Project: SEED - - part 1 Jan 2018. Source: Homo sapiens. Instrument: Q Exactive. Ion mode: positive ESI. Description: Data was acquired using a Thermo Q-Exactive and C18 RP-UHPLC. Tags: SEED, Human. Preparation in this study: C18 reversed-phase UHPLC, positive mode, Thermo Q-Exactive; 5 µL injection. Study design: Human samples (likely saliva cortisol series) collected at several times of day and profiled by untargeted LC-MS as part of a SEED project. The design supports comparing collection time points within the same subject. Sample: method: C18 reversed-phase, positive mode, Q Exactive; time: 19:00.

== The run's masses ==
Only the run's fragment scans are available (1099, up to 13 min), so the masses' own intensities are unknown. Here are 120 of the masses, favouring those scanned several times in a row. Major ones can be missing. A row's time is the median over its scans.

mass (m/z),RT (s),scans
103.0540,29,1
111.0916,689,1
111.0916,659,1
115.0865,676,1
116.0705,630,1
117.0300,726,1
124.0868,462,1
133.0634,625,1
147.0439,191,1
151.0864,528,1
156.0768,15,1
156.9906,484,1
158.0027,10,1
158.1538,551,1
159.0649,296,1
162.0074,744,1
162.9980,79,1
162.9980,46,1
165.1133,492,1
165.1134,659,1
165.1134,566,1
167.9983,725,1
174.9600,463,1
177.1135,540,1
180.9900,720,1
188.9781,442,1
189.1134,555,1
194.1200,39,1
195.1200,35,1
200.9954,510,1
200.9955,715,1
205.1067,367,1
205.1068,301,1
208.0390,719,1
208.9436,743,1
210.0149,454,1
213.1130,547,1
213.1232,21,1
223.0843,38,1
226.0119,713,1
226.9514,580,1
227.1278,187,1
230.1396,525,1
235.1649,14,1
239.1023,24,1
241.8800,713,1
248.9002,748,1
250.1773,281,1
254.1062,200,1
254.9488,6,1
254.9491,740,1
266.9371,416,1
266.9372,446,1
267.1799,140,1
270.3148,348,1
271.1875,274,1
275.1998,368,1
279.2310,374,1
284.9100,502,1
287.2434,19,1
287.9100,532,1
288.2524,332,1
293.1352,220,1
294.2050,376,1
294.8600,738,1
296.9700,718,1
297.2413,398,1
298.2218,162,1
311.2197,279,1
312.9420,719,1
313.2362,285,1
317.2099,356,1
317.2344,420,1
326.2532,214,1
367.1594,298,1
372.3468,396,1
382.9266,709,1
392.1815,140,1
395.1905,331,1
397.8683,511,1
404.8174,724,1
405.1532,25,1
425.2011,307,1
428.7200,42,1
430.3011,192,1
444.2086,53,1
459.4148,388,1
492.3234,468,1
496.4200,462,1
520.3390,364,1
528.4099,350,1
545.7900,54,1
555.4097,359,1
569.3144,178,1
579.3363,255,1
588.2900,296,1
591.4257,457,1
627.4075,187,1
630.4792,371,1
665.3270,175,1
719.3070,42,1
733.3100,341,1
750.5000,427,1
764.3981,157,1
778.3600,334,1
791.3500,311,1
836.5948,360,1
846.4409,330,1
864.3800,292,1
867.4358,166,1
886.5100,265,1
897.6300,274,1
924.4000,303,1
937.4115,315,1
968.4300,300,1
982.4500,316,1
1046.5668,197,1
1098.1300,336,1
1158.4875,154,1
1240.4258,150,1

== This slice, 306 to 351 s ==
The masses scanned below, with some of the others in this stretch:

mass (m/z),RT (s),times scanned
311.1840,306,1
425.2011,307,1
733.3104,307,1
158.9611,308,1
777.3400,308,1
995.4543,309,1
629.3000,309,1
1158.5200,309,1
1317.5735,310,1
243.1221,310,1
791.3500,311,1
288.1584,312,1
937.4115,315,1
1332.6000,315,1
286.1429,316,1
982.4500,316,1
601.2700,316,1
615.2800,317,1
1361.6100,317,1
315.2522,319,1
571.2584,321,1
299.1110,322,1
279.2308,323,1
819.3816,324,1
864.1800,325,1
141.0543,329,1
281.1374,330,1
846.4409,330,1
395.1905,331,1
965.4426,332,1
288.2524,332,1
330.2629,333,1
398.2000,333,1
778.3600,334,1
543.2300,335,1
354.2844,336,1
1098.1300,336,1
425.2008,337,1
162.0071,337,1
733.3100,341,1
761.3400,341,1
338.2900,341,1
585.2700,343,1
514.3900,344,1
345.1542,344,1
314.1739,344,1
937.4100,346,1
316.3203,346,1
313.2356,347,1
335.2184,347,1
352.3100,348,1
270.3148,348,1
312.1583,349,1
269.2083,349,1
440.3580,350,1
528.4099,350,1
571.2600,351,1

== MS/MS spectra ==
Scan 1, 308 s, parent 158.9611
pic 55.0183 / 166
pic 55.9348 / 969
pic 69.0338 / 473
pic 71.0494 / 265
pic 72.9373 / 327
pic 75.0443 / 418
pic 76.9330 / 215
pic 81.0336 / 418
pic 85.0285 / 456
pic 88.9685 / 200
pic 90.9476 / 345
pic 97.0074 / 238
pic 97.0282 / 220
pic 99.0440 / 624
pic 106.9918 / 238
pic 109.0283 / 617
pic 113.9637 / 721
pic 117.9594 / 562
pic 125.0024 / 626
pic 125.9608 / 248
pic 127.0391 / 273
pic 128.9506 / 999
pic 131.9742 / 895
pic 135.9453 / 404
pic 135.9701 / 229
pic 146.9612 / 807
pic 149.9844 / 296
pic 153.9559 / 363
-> Likely inorganic or metal-containing ion. Estimated probability 0.80.

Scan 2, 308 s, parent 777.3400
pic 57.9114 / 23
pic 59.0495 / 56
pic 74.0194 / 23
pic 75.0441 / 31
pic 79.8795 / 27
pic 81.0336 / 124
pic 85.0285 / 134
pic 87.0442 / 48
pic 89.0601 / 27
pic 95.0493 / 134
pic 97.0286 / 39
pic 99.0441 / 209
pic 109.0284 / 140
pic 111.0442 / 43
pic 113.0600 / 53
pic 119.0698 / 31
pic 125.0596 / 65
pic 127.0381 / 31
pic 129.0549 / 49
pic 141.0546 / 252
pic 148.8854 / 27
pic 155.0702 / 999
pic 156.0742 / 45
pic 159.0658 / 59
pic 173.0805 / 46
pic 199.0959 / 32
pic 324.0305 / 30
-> Low-mass fragments fit 113.0600 C6H9O2+, 95.0493 C6H7O+, 85.0285 C4H5O2+, 81.0336 C5H5O+, 59.0495 C3H7O+.

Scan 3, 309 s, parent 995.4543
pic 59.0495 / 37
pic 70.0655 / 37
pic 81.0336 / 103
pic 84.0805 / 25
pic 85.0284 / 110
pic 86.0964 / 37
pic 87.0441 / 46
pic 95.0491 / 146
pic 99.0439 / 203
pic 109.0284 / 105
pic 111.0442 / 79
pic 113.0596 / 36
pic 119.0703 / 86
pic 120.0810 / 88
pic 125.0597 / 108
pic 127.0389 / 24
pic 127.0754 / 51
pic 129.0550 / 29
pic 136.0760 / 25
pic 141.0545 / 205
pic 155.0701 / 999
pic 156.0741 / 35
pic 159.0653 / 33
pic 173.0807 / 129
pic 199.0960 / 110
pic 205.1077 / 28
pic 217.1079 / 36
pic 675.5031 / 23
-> Low-mass fragments fit 127.0754 C7H11O2+, 120.0810 C8H10N+, 119.0703 C5H11O3+, 111.0442 C6H7O2+, 85.0284 C4H5O2+, 81.0336 C5H5O+.

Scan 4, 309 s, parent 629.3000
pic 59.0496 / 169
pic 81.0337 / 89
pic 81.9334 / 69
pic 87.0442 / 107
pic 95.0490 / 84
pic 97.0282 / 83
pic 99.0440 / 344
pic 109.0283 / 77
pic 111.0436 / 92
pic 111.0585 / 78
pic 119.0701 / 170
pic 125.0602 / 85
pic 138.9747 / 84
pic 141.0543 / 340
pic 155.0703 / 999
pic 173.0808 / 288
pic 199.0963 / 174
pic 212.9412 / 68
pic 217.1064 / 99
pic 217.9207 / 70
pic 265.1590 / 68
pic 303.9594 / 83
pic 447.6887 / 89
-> Low-mass fragments fit 155.0703 C8H11O3+, 125.0602 C7H9O2+, 119.0701 C5H11O3+, 87.0442 C4H7O2+, 81.0337 C5H5O+, 59.0496 C3H7O+.

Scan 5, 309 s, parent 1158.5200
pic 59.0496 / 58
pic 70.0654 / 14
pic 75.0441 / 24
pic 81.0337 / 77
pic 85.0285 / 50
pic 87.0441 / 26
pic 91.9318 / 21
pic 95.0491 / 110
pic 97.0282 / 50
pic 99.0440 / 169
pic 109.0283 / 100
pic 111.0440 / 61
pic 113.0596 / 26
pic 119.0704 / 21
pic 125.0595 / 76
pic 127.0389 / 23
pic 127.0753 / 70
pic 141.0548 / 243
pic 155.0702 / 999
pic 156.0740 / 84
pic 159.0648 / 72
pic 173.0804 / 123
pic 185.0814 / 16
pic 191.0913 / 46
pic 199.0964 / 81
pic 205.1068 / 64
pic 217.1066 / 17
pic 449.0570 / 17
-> Low-mass fragments fit 141.0548 C7H9O3+, 81.0337 C5H5O+, 59.0496 C3H7O+.

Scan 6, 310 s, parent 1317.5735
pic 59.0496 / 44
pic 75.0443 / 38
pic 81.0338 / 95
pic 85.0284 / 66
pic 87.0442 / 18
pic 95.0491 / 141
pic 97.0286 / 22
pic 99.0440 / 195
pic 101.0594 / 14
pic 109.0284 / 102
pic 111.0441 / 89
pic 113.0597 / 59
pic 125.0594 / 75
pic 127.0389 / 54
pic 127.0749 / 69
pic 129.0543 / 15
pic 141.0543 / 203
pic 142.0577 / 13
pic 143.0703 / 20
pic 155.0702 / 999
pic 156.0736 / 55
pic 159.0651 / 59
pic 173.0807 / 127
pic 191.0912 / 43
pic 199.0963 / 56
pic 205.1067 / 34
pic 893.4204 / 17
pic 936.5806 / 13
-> Low-mass fragments fit 85.0284 C4H5O2+, 81.0338 C5H5O+.

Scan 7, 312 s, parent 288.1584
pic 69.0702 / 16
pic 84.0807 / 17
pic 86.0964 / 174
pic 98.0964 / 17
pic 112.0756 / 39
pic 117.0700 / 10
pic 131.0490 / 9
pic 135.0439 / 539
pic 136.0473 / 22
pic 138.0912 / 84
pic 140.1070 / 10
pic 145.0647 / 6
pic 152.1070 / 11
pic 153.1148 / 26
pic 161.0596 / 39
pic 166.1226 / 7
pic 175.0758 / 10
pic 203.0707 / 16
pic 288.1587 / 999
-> Neutral formula C17H21NO3 ([M+H]+); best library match Piperanine, SMILES O=C(C=CCCc1ccc2c(c1)OCO2)N1CCCCC1.
Peak assignments: 288.1587 precursor; 203.0707 C12H11O3+ from *C(=O)C=CCCc1ccc2c(c1)OCO2; 175.0758 C11H11O2+ from *C=CCCc1ccc2c(c1)OCO2; 166.1226 C10H16NO+ from *CCC=CC(=O)N1CCCCC1; 161.0596 C10H9O2+ (C7H13NO lost); 152.1070 C9H14NO+ from *CC=CC(=O)N1CCCCC1; 145.0647 C10H9O+ (C7H13NO2 lost); 140.1070 C8H14NO+ from *C=CC(=O)N1CCCCC1; 138.0912 C8H12NO+ from *C=CC(=O)N1CCCCC1; 135.0439 C8H7O2+ methylenedioxybenzyl or methoxybenzoyl; 131.0490 C9H7O+ (C8H15NO2 lost); 117.0700 C9H9+ (C8H13NO3 lost); 112.0756 C6H10NO+ from *C(=O)N1CCCCC1; 98.0964 C6H12N+ (C11H10O3 lost); 86.0964 C5H12N+ from *N1CCCCC1; 84.0807 C5H10N+ tetrahydropyridinium (piperidine type); 69.0702 C5H9+

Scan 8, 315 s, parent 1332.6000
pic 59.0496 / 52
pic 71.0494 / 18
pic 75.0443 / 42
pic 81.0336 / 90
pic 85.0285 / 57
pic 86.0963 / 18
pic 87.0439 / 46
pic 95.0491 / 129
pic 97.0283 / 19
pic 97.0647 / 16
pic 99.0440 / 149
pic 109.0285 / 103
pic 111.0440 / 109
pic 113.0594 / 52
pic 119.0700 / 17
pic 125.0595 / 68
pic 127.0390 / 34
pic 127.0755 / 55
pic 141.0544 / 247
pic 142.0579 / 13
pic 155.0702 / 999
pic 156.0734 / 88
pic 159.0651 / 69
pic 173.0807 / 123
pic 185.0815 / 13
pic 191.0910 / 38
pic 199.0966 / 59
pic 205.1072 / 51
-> Low-mass fragments fit 127.0755 C7H11O2+, 109.0285 C6H5O2+, 85.0285 C4H5O2+, 81.0336 C5H5O+, 59.0496 C3H7O+.

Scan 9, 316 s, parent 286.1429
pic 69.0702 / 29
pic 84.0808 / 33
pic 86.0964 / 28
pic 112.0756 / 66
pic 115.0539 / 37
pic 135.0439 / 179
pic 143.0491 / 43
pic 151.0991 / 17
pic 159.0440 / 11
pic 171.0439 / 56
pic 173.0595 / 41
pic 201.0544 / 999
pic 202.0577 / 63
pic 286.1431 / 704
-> C17H19NO3, seen as [M+H]+. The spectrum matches Piperine, O=C(C=CC=Cc1ccc2c(c1)OCO2)N1CCCCC1 (MSI level 2).
Peak assignments: 286.1431 precursor; 201.0544 C12H9O3+ from *C(=O)C=CC=Cc1ccc2c(c1)OCO2; 173.0595 C11H9O2+ from *C=CC=Cc1ccc2c(c1)OCO2; 171.0439 C11H7O2+ (C6H13NO lost); 159.0440 C10H7O2+ (C7H13NO lost); 143.0491 C10H7O+ (C7H13NO2 lost); 135.0439 C8H7O2+ (C9H13NO lost); 115.0539 C9H7+ (C8H13NO3 lost); 112.0756 C6H10NO+ from *C(=O)N1CCCCC1; 86.0964 C5H12N+ from *N1CCCCC1; 84.0808 C5H10N+ tetrahydropyridinium (piperidine type); 69.0702 C5H9+

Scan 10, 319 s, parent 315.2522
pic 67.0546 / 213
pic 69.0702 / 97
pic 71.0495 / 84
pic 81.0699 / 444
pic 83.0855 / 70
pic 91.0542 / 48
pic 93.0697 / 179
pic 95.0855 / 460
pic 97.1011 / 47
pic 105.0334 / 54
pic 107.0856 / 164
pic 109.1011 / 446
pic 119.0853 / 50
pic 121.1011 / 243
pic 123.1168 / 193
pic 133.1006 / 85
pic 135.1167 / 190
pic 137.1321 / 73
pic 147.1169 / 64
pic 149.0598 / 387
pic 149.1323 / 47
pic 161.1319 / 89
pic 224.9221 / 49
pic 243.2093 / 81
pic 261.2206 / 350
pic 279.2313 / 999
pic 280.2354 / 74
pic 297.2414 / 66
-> Ion C18H35O4+, likely [M+H]+ of C18H34O4; structure open. Estimated probability 0.76.
Peak assignments: 297.2414 C18H33O3+ (H2O lost); 279.2313 C18H31O2+ (2 H2O lost); 261.2206 C18H29O+ (3 H2O lost); 243.2093 C18H27+; 161.1319 C12H17+; 149.1323 C11H17+; 147.1169 C11H15+; 137.1321 C10H17+ (C8H18O4 lost); 135.1167 C10H15+; 133.1006 C10H13+; 123.1168 C9H15+ (C9H20O4 lost); 121.1011 C9H13+; 119.0853 C9H11+; 109.1011 C8H13+; 107.0856 C8H11+; 105.0334 C7H5O+; 97.1011 C7H13+; 95.0855 C7H11+; 93.0697 C7H9+; 91.0542 C7H7+; 83.0855 C6H11+; 81.0699 C6H9+; 71.0495 C4H7O+; 69.0702 C5H9+; 67.0546 C5H7+

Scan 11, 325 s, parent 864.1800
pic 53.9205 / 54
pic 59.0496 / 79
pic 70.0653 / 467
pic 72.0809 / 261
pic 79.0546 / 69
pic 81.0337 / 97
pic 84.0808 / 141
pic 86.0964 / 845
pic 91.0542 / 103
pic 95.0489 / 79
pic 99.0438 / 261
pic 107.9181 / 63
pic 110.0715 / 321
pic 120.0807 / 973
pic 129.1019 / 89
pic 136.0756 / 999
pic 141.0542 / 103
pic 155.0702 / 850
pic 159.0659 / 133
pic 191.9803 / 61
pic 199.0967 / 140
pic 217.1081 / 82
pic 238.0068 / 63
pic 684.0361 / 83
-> Low-mass fragments fit 120.0807 C8H10N+, 91.0542 C7H7+, 86.0964 C5H12N+, 84.0808 C5H10N+, 81.0337 C5H5O+, 79.0546 C6H7+, 72.0809 C4H10N+, 70.0653 C4H8N+, 59.0496 C3H7O+.

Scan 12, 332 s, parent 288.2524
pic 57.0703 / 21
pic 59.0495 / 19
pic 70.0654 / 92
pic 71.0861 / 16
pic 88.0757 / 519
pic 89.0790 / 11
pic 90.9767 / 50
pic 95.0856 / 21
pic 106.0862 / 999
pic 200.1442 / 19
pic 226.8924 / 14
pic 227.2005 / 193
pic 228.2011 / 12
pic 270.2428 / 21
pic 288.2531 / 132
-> [M+H]+, C16H33NO3, CCCCCCCCCCCC(=O)N(CCO)CCO, Lauryl diethanolamide [level 2] Branching and double-bond position are not determined by this spectrum.
Peak assignments: 288.2531 precursor; 270.2428 C16H32NO2+ (H2O lost); 227.2005 C14H27O2+ (C2H7NO lost); 106.0862 C4H12NO2+ (C12H22O lost); 95.0856 C7H11+; 88.0757 C4H10NO+; 71.0861 C5H11+; 70.0654 C4H8N+; 57.0703 C4H9+

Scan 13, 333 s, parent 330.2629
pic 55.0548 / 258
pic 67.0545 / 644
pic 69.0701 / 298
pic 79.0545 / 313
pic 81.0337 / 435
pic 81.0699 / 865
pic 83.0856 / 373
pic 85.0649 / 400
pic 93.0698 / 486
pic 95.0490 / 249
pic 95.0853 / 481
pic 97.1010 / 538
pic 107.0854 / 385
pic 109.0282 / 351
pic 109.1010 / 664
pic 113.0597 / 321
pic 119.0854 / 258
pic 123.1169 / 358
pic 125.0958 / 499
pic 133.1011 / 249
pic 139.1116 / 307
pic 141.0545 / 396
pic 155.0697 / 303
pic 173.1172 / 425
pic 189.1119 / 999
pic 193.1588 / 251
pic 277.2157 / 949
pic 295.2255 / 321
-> Ion C18H36NO4+, likely [M+NH4]+ of C18H32O4; structure open. Estimated probability 0.94.
Peak assignments: 295.2255 C18H31O3+ (H2O + NH3 lost); 277.2157 C18H29O2+ (2 H2O + NH3 lost); 189.1119 C9H17O4+ (C9H19N lost); 173.1172 C9H17O3+ (C9H19NO lost); 155.0697 C8H11O3+; 141.0545 C7H9O3+; 139.1116 C9H15O+ (C9H21NO3 lost); 133.1011 C10H13+; 125.0958 C8H13O+; 123.1169 C9H15+; 119.0854 C9H11+; 113.0597 C6H9O2+; 109.1010 C8H13+; 109.0282 C6H5O2+; 107.0854 C8H11+; 97.1010 C7H13+; 95.0853 C7H11+; 95.0490 C6H7O+; 93.0698 C7H9+; 85.0649 C5H9O+; 83.0856 C6H11+; 81.0699 C6H9+; 81.0337 C5H5O+; 79.0545 C6H7+; 69.0701 C5H9+; 67.0545 C5H7+; 55.0548 C4H7+

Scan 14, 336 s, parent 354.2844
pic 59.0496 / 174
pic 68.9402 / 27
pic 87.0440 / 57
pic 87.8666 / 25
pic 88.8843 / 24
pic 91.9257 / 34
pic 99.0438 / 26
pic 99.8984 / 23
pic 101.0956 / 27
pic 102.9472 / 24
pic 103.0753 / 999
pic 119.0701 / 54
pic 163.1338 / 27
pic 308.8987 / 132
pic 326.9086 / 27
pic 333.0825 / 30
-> Ion C17H40NO6+, likely [M+NH4]+ of C17H36O6; structure open. Estimated probability 0.91. Class: Organooxygen compounds.
Peak assignments: 119.0701 C5H11O3+; 103.0753 C5H11O2+; 87.0440 C4H7O2+; 59.0496 C3H7O+
Possible structures for C17H36O6 [M+NH4]+ (probability): CCCCOCCOCCOCOCCOCCOCCCC: 0.42; something else: 0.58

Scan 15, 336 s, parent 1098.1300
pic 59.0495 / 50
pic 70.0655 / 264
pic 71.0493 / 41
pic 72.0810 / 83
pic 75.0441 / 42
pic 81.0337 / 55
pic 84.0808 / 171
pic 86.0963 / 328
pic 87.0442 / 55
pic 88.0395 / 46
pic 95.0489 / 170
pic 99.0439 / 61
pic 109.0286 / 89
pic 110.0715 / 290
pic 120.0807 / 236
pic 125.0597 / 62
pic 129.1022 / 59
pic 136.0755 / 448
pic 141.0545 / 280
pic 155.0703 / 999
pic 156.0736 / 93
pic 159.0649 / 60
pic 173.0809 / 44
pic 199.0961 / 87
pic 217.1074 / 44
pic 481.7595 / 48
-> Low-mass fragments fit 155.0703 C8H11O3+, 120.0807 C8H10N+, 109.0286 C6H5O2+, 87.0442 C4H7O2+, 86.0963 C5H12N+, 84.0808 C5H10N+, 81.0337 C5H5O+, 72.0810 C4H10N+, 70.0655 C4H8N+.

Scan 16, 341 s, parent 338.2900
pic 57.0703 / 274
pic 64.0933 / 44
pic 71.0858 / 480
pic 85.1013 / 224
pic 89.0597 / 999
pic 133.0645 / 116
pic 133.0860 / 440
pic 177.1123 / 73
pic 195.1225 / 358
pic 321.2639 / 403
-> Ion C17H40NO5+, likely [M+NH4]+ of C17H36O5; structure open. Estimated probability 0.98. Class: Organooxygen compounds.
Peak assignments: 321.2639 C17H37O5+ (NH3 lost); 195.1225 C8H19O5+ (C9H21N lost); 85.1013 C6H13+; 71.0858 C5H11+; 57.0703 C4H9+
Possible structures for C17H36O5 [M+NH4]+ (probability): 2-[2-[2-(2-nonoxyethoxy)ethoxy]ethoxy]ethanol, CCCCCCCCCOCCOCCOCCOCCO: 0.29; 2-[2-[2-[2-(7-methyloctoxy)ethoxy]ethoxy]ethoxy]ethanol, CC(C)CCCCCCOCCOCCOCCOCCO: 0.18; 2-[2-[2-[2-(6-methyloctoxy)ethoxy]ethoxy]ethoxy]ethanol, CCC(C)CCCCCOCCOCCOCCOCCO: 0.09; something else: 0.44

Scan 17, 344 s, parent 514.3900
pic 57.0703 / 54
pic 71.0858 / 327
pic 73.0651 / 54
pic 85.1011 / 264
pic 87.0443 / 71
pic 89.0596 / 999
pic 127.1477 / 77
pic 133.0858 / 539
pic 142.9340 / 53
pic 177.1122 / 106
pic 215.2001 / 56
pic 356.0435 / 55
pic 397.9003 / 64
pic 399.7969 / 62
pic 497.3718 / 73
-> Ion C25H56NO9+, likely [M+NH4]+ of C25H52O9; structure open. Estimated probability 0.95.
Peak assignments: 215.2001 C13H27O2+; 177.1122 C8H17O4+; 133.0858 C6H13O3+; 127.1477 C9H19+; 89.0596 C4H9O2+; 87.0443 C4H7O2+; 85.1011 C6H13+; 73.0651 C4H9O+; 71.0858 C5H11+; 57.0703 C4H9+
Possible structures for C25H52O9 [M+NH4]+ (probability): CCCCCCCCCOCCOCCOCCOCCOCCOCCOCCOCCO: 0.46; CC(C)CCCCCCOCCOCCOCCOCCOCCOCCOCCOCCO (in silico): 0.03; something else: 0.51

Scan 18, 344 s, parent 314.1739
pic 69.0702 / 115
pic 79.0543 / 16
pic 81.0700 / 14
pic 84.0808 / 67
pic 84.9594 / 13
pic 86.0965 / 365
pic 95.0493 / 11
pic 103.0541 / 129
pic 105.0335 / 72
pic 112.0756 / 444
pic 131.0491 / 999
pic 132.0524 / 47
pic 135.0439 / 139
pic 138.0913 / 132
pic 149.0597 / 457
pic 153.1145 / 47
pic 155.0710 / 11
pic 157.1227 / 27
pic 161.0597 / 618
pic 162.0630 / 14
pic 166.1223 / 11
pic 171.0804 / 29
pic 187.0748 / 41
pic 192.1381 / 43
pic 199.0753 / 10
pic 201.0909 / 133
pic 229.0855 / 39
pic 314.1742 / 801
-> Composition C19H24NO3+; not identified further. Estimated probability 1.00.
Peak assignments: 314.1742 precursor; 201.0909 C13H13O2+ (C6H11NO lost); 192.1381 C12H18NO+ (C7H6O2 lost); 187.0748 C12H11O2+ (C7H13NO lost); 161.0597 C10H9O2+ (C9H15NO lost); 149.0597 C9H9O2+ (C10H15NO lost); 138.0913 C8H12NO+ (C11H12O2 lost); 135.0439 C8H7O2+ (C11H17NO lost); 131.0491 C9H7O+ (C10H17NO2 lost); 112.0756 C6H10NO+; 105.0335 C7H5O+; 103.0541 C8H7+; 86.0965 C5H12N+; 84.0808 C5H10N+; 69.0702 C5H9+

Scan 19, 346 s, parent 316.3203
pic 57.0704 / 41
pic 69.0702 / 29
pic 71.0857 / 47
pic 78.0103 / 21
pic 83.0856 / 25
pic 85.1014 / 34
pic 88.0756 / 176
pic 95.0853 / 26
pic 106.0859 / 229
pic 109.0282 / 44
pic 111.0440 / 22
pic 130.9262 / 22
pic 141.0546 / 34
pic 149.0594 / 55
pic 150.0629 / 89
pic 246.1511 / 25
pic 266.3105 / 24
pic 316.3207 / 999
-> Composition C19H42NO2+; not identified further. Estimated probability 0.99.
Peak assignments: 316.3207 precursor; 95.0853 C7H11+; 85.1014 C6H13+; 83.0856 C6H11+; 71.0857 C5H11+; 69.0702 C5H9+; 57.0704 C4H9+

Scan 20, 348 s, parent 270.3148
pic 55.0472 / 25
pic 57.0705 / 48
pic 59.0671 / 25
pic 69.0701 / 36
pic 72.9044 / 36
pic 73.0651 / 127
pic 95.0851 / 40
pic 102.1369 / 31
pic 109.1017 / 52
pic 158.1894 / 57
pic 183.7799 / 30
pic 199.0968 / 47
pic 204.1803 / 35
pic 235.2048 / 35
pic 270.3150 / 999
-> Ion formula probably C18H40N+.

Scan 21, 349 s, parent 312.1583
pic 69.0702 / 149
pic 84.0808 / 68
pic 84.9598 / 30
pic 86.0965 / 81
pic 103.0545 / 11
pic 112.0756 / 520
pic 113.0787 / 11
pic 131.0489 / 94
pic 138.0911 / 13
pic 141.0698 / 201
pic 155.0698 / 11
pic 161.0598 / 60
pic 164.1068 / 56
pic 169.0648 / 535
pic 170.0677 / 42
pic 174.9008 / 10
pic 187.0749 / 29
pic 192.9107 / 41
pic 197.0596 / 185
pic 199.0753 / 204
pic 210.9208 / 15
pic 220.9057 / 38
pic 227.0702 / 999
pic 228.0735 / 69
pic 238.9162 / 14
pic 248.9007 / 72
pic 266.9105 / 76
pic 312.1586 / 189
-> [M+H]+ of C19H21NO3, probably Piperettine, O=C(C=CC=CC=Cc1ccc2c(c1)OCO2)N1CCCCC1. Estimated probability 0.72. Class: Benzodioxoles.
Peak assignments: 312.1586 precursor; 227.0702 C14H11O3+ from *C(=O)C=CC=CC=Cc1ccc2c(c1)OCO2; 199.0753 C13H11O2+ from *C=CC=CC=Cc1ccc2c(c1)OCO2; 197.0596 C13H9O2+ (C6H13NO lost); 169.0648 C12H9O+ (C7H13NO2 lost); 164.1068 C10H14NO+ from *C=CC=CC(=O)N1CCCCC1; 161.0598 C10H9O2+ (C9H13NO lost); 141.0698 C11H9+ (C8H13NO3 lost); 131.0489 C9H7O+ (C10H15NO2 lost); 112.0756 C6H10NO+ from *C(=O)N1CCCCC1; 86.0965 C5H12N+ from *N1CCCCC1; 84.0808 C5H10N+ tetrahydropyridinium (piperidine type); 69.0702 C5H9+
Possible structures for C19H21NO3 [M+H]+ (probability): Piperettine, O=C(C=CC=CC=Cc1ccc2c(c1)OCO2)N1CCCCC1: 0.72; something else: 0.28

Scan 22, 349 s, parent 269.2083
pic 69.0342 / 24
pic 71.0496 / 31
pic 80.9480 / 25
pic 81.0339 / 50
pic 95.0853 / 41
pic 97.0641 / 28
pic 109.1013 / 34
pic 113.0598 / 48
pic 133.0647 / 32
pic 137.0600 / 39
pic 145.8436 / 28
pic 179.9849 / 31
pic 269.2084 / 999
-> Composition C14H30NaO3+; not identified further. Another ion of the same compound would help confirm this.

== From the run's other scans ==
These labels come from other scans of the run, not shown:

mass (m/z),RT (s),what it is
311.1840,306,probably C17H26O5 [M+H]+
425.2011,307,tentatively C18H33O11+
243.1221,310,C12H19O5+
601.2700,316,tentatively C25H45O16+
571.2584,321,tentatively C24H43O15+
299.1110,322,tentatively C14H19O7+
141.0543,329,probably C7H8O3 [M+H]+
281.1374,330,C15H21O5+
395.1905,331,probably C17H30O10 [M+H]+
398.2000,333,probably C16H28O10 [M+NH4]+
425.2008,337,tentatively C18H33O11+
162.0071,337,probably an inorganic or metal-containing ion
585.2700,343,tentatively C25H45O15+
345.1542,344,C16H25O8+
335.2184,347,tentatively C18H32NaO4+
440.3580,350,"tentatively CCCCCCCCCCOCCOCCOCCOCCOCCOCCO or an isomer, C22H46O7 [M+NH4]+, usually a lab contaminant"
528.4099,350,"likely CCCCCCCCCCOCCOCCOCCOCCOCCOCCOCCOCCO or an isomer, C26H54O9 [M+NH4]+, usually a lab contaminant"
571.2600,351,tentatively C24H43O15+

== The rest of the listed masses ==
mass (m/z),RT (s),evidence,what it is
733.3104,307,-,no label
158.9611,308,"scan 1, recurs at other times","probably an inorganic or metal-containing ion (perhaps background, or a peak's tail)"
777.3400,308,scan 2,no label
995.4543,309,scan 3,no label
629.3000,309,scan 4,no label
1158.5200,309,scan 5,no label
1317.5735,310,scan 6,no label
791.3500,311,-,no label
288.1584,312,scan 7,"putatively Piperanine, C17H21NO3 [M+H]+"
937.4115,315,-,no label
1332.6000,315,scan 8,no label
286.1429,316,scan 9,"putatively Piperine, C17H19NO3 [M+H]+"
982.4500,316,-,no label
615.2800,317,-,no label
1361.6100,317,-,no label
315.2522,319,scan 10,probably C18H34O4 [M+H]+
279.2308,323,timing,probably [M+H-2H2O]+ of the molecule that gives 315.2522 (C18H34O4)
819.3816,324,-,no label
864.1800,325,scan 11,no label
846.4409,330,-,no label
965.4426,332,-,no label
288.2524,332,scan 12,"putatively Lauryl diethanolamide or an isomer, C16H33NO3 [M+H]+, usually a lab contaminant"
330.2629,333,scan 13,probably C18H32O4 [M+NH4]+
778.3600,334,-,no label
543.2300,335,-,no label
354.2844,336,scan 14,probably C17H36O6 [M+NH4]+
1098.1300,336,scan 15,no label
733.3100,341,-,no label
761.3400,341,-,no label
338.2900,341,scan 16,probably C17H36O5 [M+NH4]+
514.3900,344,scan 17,probably C25H52O9 [M+NH4]+
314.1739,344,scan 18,C19H24NO3+
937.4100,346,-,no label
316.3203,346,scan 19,C19H42NO2+
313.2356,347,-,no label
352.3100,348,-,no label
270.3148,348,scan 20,tentatively C18H40N+
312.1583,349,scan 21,"likely Piperettine, C19H21NO3 [M+H]+"
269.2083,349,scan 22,probably C14H30NaO3+

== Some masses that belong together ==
- At 319 s, 2 masses probably come from one molecule, C18H34O4: 315.2522 [M+H]+ and 279.2308 [M+H-2H2O]+.